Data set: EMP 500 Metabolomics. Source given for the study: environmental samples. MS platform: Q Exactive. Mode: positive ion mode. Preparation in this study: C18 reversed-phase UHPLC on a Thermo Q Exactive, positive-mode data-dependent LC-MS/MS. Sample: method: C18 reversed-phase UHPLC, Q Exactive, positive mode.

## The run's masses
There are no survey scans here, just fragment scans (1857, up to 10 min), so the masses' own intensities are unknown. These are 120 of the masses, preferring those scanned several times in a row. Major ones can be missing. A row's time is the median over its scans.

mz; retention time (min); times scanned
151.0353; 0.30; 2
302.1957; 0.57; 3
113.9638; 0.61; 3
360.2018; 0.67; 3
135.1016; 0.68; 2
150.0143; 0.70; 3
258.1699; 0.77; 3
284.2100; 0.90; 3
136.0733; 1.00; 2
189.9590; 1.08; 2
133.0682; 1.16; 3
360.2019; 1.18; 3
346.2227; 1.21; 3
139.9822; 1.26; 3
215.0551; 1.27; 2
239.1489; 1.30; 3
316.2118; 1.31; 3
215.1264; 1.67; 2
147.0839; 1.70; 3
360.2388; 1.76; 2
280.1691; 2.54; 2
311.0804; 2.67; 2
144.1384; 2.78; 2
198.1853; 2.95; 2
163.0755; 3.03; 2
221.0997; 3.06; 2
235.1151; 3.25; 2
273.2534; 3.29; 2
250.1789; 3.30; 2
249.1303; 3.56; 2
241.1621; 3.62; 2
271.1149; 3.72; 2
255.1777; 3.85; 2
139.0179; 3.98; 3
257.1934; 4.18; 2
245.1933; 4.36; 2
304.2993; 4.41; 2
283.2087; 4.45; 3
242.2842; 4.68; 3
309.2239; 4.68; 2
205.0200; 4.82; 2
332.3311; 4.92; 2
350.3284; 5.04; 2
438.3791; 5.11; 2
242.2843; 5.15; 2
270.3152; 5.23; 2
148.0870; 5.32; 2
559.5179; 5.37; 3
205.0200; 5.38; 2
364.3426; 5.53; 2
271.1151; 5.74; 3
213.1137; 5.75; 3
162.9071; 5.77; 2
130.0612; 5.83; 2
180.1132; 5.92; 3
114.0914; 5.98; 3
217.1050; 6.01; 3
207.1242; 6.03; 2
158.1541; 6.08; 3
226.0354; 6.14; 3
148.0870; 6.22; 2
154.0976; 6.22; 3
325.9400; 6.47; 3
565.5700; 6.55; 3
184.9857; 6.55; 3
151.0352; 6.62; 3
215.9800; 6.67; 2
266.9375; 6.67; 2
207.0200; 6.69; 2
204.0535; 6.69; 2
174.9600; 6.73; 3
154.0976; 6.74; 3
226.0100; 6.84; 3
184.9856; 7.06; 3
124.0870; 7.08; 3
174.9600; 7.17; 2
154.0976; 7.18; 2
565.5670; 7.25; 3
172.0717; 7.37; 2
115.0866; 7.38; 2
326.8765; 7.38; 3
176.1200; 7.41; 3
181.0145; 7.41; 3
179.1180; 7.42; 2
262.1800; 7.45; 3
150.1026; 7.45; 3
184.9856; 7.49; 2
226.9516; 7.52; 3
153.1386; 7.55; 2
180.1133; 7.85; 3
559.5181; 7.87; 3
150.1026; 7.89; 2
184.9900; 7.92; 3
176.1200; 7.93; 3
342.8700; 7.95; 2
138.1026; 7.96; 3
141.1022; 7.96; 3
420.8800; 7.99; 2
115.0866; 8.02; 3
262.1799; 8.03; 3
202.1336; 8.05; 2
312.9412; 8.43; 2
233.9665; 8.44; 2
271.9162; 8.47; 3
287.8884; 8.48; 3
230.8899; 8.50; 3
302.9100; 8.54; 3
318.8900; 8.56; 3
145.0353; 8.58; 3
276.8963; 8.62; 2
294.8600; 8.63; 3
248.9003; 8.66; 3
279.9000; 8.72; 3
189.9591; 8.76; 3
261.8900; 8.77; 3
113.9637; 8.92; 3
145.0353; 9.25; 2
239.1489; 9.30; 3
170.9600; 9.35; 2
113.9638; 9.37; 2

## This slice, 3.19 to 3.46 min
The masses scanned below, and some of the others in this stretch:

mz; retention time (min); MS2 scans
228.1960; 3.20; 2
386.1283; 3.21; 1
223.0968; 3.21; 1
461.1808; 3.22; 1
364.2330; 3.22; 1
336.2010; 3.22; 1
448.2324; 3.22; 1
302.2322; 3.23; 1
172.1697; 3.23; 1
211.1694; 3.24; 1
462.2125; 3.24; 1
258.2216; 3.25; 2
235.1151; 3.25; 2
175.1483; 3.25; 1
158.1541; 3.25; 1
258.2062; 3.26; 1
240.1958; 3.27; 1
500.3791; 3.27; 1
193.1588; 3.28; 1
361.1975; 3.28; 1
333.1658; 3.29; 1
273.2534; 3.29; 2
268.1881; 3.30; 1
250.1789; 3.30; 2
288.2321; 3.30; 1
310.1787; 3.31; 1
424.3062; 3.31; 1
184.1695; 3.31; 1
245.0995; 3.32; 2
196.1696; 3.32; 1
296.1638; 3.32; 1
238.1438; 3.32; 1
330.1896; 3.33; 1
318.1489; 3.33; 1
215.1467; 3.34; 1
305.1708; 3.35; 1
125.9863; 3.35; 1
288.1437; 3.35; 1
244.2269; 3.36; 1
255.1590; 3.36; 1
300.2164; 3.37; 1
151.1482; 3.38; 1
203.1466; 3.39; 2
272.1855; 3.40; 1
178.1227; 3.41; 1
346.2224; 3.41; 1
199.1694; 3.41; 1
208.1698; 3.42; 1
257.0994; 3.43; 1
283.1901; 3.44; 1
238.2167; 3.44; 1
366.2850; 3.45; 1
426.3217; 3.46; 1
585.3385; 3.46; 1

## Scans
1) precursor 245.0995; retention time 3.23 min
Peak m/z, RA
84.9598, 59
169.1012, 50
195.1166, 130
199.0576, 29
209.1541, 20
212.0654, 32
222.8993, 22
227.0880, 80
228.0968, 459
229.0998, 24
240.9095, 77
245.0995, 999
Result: Ion formula probably C15H17OS+.
Peak formulas, by exact mass:
m/z 169.1012 C13H13+ (C2H4OS lost)
m/z 195.1166 C15H15+ (H2OS lost)
m/z 199.0576 C13H11S+ (C2H6O lost)
m/z 227.0880 C15H15S+ (H2O lost)
m/z 228.0968 C15H16S+•
m/z 245.0995 precursor

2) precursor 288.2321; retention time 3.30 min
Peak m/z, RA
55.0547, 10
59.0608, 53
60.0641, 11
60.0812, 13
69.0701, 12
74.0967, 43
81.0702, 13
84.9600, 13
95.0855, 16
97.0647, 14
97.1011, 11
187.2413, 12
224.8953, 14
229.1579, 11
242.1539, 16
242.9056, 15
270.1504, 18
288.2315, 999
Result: Ion formula probably C19H30NO+. This ion alone may not settle the call.

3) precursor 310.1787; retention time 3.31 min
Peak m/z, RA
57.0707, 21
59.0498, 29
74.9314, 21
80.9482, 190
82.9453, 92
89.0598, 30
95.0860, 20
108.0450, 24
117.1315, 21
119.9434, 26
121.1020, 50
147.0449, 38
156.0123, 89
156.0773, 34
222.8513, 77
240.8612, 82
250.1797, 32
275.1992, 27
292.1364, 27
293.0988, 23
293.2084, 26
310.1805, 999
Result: Ion formula probably C20H24NO2+. This scan alone may not settle the call.

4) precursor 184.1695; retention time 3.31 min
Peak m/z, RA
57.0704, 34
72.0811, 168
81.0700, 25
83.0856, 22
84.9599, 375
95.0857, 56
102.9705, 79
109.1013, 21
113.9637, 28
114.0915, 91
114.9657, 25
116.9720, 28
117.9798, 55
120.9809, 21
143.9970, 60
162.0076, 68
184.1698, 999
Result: Ion formula probably C11H22NO+. This scan alone may not settle the call.

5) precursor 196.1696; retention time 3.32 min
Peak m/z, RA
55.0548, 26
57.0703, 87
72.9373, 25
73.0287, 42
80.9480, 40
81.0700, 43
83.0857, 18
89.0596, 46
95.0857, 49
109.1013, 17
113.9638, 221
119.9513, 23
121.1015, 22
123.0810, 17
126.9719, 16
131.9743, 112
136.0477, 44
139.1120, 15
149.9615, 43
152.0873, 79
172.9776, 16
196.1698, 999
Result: Ion formula probably C12H22NO+. This scan alone may not settle the call.

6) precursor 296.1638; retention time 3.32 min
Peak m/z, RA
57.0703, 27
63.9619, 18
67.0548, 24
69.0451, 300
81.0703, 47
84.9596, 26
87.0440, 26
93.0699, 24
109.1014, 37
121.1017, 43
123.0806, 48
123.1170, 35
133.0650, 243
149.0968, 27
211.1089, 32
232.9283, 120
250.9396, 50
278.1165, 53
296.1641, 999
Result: Composition C19H22NO2+; not identified further. This scan alone may not settle the call.

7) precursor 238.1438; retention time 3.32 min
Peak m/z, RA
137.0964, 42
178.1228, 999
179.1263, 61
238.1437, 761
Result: Likely formula C13H19NO3 ([M+H]+, ion C13H20NO3+).
Peak formulas, by exact mass:
m/z 137.0964 C9H13O+
m/z 178.1228 C11H16NO+ (C2H4O2 lost)
m/z 238.1437 precursor

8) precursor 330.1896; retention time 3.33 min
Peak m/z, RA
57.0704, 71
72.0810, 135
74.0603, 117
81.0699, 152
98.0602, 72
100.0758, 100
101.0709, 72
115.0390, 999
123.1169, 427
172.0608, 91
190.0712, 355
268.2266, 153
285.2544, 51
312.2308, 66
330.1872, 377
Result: Ion formula probably C16H28NO6+.
Peak formulas, by exact mass:
m/z 57.0704 C4H9+
m/z 72.0810 C4H10N+
m/z 74.0603 C3H8NO+
m/z 81.0699 C6H9+
m/z 98.0602 C5H8NO+
m/z 100.0758 C5H10NO+
m/z 115.0390 C5H7O3+
m/z 123.1169 C9H15+
m/z 172.0608 C7H10NO4+
m/z 190.0712 C7H12NO5+

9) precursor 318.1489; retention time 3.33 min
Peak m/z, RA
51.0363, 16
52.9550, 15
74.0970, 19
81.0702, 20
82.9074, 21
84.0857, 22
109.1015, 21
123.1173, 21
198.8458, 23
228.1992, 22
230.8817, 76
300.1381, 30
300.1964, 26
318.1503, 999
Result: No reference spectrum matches. No confident formula. Mass differences fit H2O to 300.1381. Low-mass fragments fit 123.1173 C9H15+, 109.1015 C8H13+, 81.0702 C6H9+, 74.0970 C4H12N+.

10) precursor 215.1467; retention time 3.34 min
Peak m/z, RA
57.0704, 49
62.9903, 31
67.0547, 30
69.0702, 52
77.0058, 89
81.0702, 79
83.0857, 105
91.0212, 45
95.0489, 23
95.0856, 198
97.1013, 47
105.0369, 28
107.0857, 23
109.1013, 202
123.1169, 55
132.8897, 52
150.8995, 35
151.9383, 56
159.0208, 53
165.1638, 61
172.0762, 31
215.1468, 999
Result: Ion formula probably C12H23OS+.
Peak formulas, by exact mass:
m/z 57.0704 C4H9+
m/z 62.9903 CH3OS+
m/z 67.0547 C5H7+
m/z 69.0702 C5H9+
m/z 77.0058 C2H5OS+
m/z 81.0702 C6H9+
m/z 83.0857 C6H11+
m/z 91.0212 C3H7OS+
m/z 95.0489 C6H7O+
m/z 95.0856 C7H11+
m/z 97.1013 C7H13+
m/z 105.0369 C4H9OS+
m/z 107.0857 C8H11+
m/z 109.1013 C8H13+
m/z 123.1169 C9H15+ (C3H8OS lost)
m/z 165.1638 C12H21+ (H2OS lost)
m/z 215.1468 precursor

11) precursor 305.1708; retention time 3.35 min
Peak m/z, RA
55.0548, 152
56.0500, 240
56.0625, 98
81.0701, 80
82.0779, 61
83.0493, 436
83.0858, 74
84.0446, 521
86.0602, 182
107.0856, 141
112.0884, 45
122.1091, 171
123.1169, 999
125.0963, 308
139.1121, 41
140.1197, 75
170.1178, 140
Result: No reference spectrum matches. Tentative formulas, best first: C13H25N2O6+ 0.52. The first would be C13H24N2O6 as [M+H]+. If C13H25N2O6+: assigned ions: 170.1178 C9H16NO2+, 139.1121 C9H15O+, 125.0963 C8H13O+, 123.1169 C9H15+, 107.0856 C8H11+, 86.0602 C4H8NO+, 84.0446 C4H6NO+, 83.0858 C6H11+, 83.0493 C5H7O+, 81.0701 C6H9+, 56.0500 C3H6N+, 55.0548 C4H7+.

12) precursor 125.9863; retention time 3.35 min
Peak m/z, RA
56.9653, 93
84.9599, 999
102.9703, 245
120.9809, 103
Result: Reads as calcium adduct ion (CaC3H4NO2+).

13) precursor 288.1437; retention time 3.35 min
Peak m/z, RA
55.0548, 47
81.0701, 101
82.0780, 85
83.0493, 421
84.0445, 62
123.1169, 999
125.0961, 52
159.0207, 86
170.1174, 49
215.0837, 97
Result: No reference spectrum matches. Tentative formulas, best first: C13H22NO6+ 0.63. If C13H22NO6+: peaks explained: 170.1174 C9H16NO2+, 125.0961 C8H13O+, 123.1169 C9H15+, 84.0445 C4H6NO+, 83.0493 C5H7O+, 81.0701 C6H9+, 55.0548 C4H7+.

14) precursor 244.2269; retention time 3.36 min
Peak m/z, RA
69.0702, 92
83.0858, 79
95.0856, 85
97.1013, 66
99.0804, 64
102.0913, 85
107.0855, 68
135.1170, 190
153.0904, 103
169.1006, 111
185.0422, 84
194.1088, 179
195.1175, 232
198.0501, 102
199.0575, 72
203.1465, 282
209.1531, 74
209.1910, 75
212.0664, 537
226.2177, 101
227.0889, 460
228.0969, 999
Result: Likely formula C14H26O2 ([M+NH4]+, ion C14H30NO2+).

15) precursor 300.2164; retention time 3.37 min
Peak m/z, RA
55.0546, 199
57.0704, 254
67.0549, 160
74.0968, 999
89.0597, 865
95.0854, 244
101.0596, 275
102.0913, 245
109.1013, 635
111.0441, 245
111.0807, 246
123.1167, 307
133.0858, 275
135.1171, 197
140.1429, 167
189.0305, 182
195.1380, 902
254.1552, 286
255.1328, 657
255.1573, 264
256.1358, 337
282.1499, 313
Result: Ion formula probably C16H30NO4+.
Peak formulas, by exact mass:
m/z 55.0546 C4H7+
m/z 57.0704 C4H9+
m/z 67.0549 C5H7+
m/z 74.0968 C4H12N+
m/z 95.0854 C7H11+
m/z 101.0596 C5H9O2+
m/z 102.0913 C5H12NO+
m/z 109.1013 C8H13+
m/z 111.0441 C6H7O2+
m/z 111.0807 C7H11O+
m/z 123.1167 C9H15+
m/z 135.1171 C10H15+
m/z 140.1429 C9H18N+
m/z 195.1380 C12H19O2+

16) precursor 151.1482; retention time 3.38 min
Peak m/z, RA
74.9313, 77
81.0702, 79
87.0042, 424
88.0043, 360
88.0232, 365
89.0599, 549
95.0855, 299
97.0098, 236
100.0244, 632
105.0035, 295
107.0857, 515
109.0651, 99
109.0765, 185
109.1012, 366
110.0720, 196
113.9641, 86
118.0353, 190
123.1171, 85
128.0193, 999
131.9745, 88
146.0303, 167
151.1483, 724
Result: Composition C11H19+; not identified further. This scan alone may not settle the call. Much of the strong signal is not assigned to this ion.

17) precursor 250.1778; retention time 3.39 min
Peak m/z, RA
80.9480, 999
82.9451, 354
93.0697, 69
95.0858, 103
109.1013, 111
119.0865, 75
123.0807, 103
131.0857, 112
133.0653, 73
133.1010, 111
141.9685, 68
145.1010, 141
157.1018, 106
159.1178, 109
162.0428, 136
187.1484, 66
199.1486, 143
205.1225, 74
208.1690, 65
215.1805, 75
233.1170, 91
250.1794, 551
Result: Composition C13H25NNaO2+; not identified further. This ion alone may not settle the call.

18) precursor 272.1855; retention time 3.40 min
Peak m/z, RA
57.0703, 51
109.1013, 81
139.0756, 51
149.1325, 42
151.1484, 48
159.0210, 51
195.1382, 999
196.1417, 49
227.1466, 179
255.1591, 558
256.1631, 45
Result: Composition C14H26NO4+; not identified further.
Peak formulas, by exact mass:
m/z 57.0703 C4H9+
m/z 109.1013 C8H13+
m/z 139.0756 C8H11O2+
m/z 149.1325 C11H17+
m/z 151.1484 C11H19+
m/z 195.1382 C12H19O2+ (C2H7NO2 lost)
m/z 255.1591 C14H23O4+ (NH3 lost)

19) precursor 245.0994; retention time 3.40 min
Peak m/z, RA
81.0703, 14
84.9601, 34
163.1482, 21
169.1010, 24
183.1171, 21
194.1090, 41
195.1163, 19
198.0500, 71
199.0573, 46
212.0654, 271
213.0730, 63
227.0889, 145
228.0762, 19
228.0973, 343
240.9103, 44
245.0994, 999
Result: Ion formula probably C15H17OS+.
Peak formulas, by exact mass:
m/z 81.0703 C6H9+
m/z 169.1010 C13H13+ (C2H4OS lost)
m/z 183.1171 C14H15+ (CH2OS lost)
m/z 194.1090 C15H14+•
m/z 195.1163 C15H15+ (H2OS lost)
m/z 198.0500 C13H10S+•
m/z 199.0573 C13H11S+ (C2H6O lost)
m/z 212.0654 C14H12S+•
m/z 213.0730 C14H13S+ (CH4O lost)
m/z 227.0889 C15H15S+ (H2O lost)
m/z 228.0973 C15H16S+•
m/z 245.0994 precursor

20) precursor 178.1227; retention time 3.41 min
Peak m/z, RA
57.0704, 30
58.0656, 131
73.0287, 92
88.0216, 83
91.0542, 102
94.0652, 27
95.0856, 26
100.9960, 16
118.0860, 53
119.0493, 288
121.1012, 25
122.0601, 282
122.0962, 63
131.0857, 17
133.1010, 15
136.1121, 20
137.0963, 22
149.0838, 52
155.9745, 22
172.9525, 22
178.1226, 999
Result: Likely formula C11H15NO ([M+H]+, ion C11H16NO+).
Peak formulas, by exact mass:
m/z 57.0704 C4H9+
m/z 58.0656 C3H8N+
m/z 91.0542 C7H7+ (C4H9NO lost)
m/z 94.0652 C6H8N+ (C5H8O lost)
m/z 95.0856 C7H11+ (C4H5NO lost)
m/z 119.0493 C8H7O+ (C3H9N lost)
m/z 121.1012 C9H13+ (C2H3NO lost)
m/z 122.0601 C7H8NO+ (C4H8 lost)
m/z 122.0962 C8H12N+ (C3H4O lost)
m/z 131.0857 C10H11+ (CH5NO lost)
m/z 133.1010 C10H13+ (CH3NO lost)
m/z 136.1121 C9H14N+ (C2H2O lost)
m/z 137.0963 C9H13O+ (C2H3N lost)
m/z 149.0838 C9H11NO+•
m/z 178.1226 precursor

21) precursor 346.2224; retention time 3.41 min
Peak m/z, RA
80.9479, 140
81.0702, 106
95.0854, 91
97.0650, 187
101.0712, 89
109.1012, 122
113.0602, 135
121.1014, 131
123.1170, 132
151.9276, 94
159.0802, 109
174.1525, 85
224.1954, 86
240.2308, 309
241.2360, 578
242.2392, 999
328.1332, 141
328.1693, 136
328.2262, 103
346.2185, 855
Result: Composition C17H32NO6+; not identified further. This scan alone may not settle the call.

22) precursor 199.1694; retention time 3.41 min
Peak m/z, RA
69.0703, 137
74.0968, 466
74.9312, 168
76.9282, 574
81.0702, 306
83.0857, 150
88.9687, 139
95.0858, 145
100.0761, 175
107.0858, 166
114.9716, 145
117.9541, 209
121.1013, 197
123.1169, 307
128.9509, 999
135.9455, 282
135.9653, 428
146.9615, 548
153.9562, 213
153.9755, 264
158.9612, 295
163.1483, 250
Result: Likely formula C12H22O2 ([M+H]+, ion C12H23O2+). Much of the strong signal is not assigned to this ion.

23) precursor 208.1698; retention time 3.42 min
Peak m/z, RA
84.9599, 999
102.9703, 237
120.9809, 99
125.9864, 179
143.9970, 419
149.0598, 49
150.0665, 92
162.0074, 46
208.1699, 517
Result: Ion formula probably C13H22NO+. This ion alone may not settle the call. Much of the strong signal is not assigned to this ion.

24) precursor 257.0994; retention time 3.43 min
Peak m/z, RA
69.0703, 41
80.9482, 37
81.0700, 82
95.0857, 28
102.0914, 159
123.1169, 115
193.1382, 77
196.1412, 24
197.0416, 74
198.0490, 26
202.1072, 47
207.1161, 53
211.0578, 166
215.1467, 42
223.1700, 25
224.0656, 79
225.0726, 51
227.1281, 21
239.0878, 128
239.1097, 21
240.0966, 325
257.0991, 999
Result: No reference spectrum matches. No confident formula. Mass differences fit CH4O to 225.0726, C2H6O to 211.0578. Low-mass fragments fit 95.0857 C7H11+, 81.0700 C6H9+, 69.0703 C5H9+.

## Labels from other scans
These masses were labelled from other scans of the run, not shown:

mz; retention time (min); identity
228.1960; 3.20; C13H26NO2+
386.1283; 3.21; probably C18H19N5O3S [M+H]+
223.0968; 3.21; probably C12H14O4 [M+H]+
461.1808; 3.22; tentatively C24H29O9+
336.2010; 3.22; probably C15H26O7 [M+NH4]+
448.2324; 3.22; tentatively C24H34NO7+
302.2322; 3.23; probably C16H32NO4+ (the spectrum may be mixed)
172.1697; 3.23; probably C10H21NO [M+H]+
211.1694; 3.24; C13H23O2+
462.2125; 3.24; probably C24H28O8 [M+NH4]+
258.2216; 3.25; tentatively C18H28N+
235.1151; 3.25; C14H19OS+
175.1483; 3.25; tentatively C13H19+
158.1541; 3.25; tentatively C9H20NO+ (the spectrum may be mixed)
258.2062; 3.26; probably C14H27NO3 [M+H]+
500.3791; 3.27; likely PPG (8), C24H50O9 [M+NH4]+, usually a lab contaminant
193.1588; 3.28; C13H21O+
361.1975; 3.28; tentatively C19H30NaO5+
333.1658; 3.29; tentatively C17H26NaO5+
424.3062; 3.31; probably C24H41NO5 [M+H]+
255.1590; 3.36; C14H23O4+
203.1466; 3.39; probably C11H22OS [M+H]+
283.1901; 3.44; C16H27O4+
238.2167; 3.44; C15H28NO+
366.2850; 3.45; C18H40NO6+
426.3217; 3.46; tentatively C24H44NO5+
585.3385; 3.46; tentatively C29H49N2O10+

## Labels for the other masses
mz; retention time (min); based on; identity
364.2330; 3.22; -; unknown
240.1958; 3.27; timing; probably [M+H-H2O]+ of the molecule that gives 258.2062 (C14H27NO3)
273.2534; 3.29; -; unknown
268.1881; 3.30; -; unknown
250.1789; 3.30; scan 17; probably C13H25NNaO2+
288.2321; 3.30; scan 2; tentatively C19H30NO+
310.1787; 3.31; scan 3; tentatively C20H24NO2+
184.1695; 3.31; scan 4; tentatively C11H22NO+
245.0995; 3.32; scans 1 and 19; tentatively C15H17OS+
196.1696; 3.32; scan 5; tentatively C12H22NO+
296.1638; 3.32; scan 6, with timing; probably C19H22NO2+, though it may just be [M+K]+ of the molecule that gives 258.2062 (C14H27NO3)
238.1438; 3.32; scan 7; probably C13H19NO3 [M+H]+
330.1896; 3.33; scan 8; tentatively C16H28NO6+
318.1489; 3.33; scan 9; unknown
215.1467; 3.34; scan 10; tentatively C12H23OS+
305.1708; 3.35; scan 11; unknown
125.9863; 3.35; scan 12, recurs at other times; probably a calcium adduct ion (perhaps background, or a peak's tail)
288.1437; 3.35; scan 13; unknown
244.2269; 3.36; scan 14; probably C14H26O2 [M+NH4]+
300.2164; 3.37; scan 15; tentatively C16H30NO4+
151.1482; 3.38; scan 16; probably C11H19+ (the spectrum may be mixed)
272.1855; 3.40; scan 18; C14H26NO4+
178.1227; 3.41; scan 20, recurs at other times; probably C11H15NO [M+H]+ (perhaps background, or a peak's tail)
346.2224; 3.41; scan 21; probably C17H32NO6+
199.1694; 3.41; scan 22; probably C12H22O2 [M+H]+ (the spectrum may be mixed)
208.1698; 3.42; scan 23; tentatively C13H22NO+ (the spectrum may be mixed)
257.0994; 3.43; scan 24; unknown

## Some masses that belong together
- At 3.26 min, 2 masses probably come from one molecule, C14H27NO3: 258.2062 [M+H]+ and 240.1958 [M+H-H2O]+.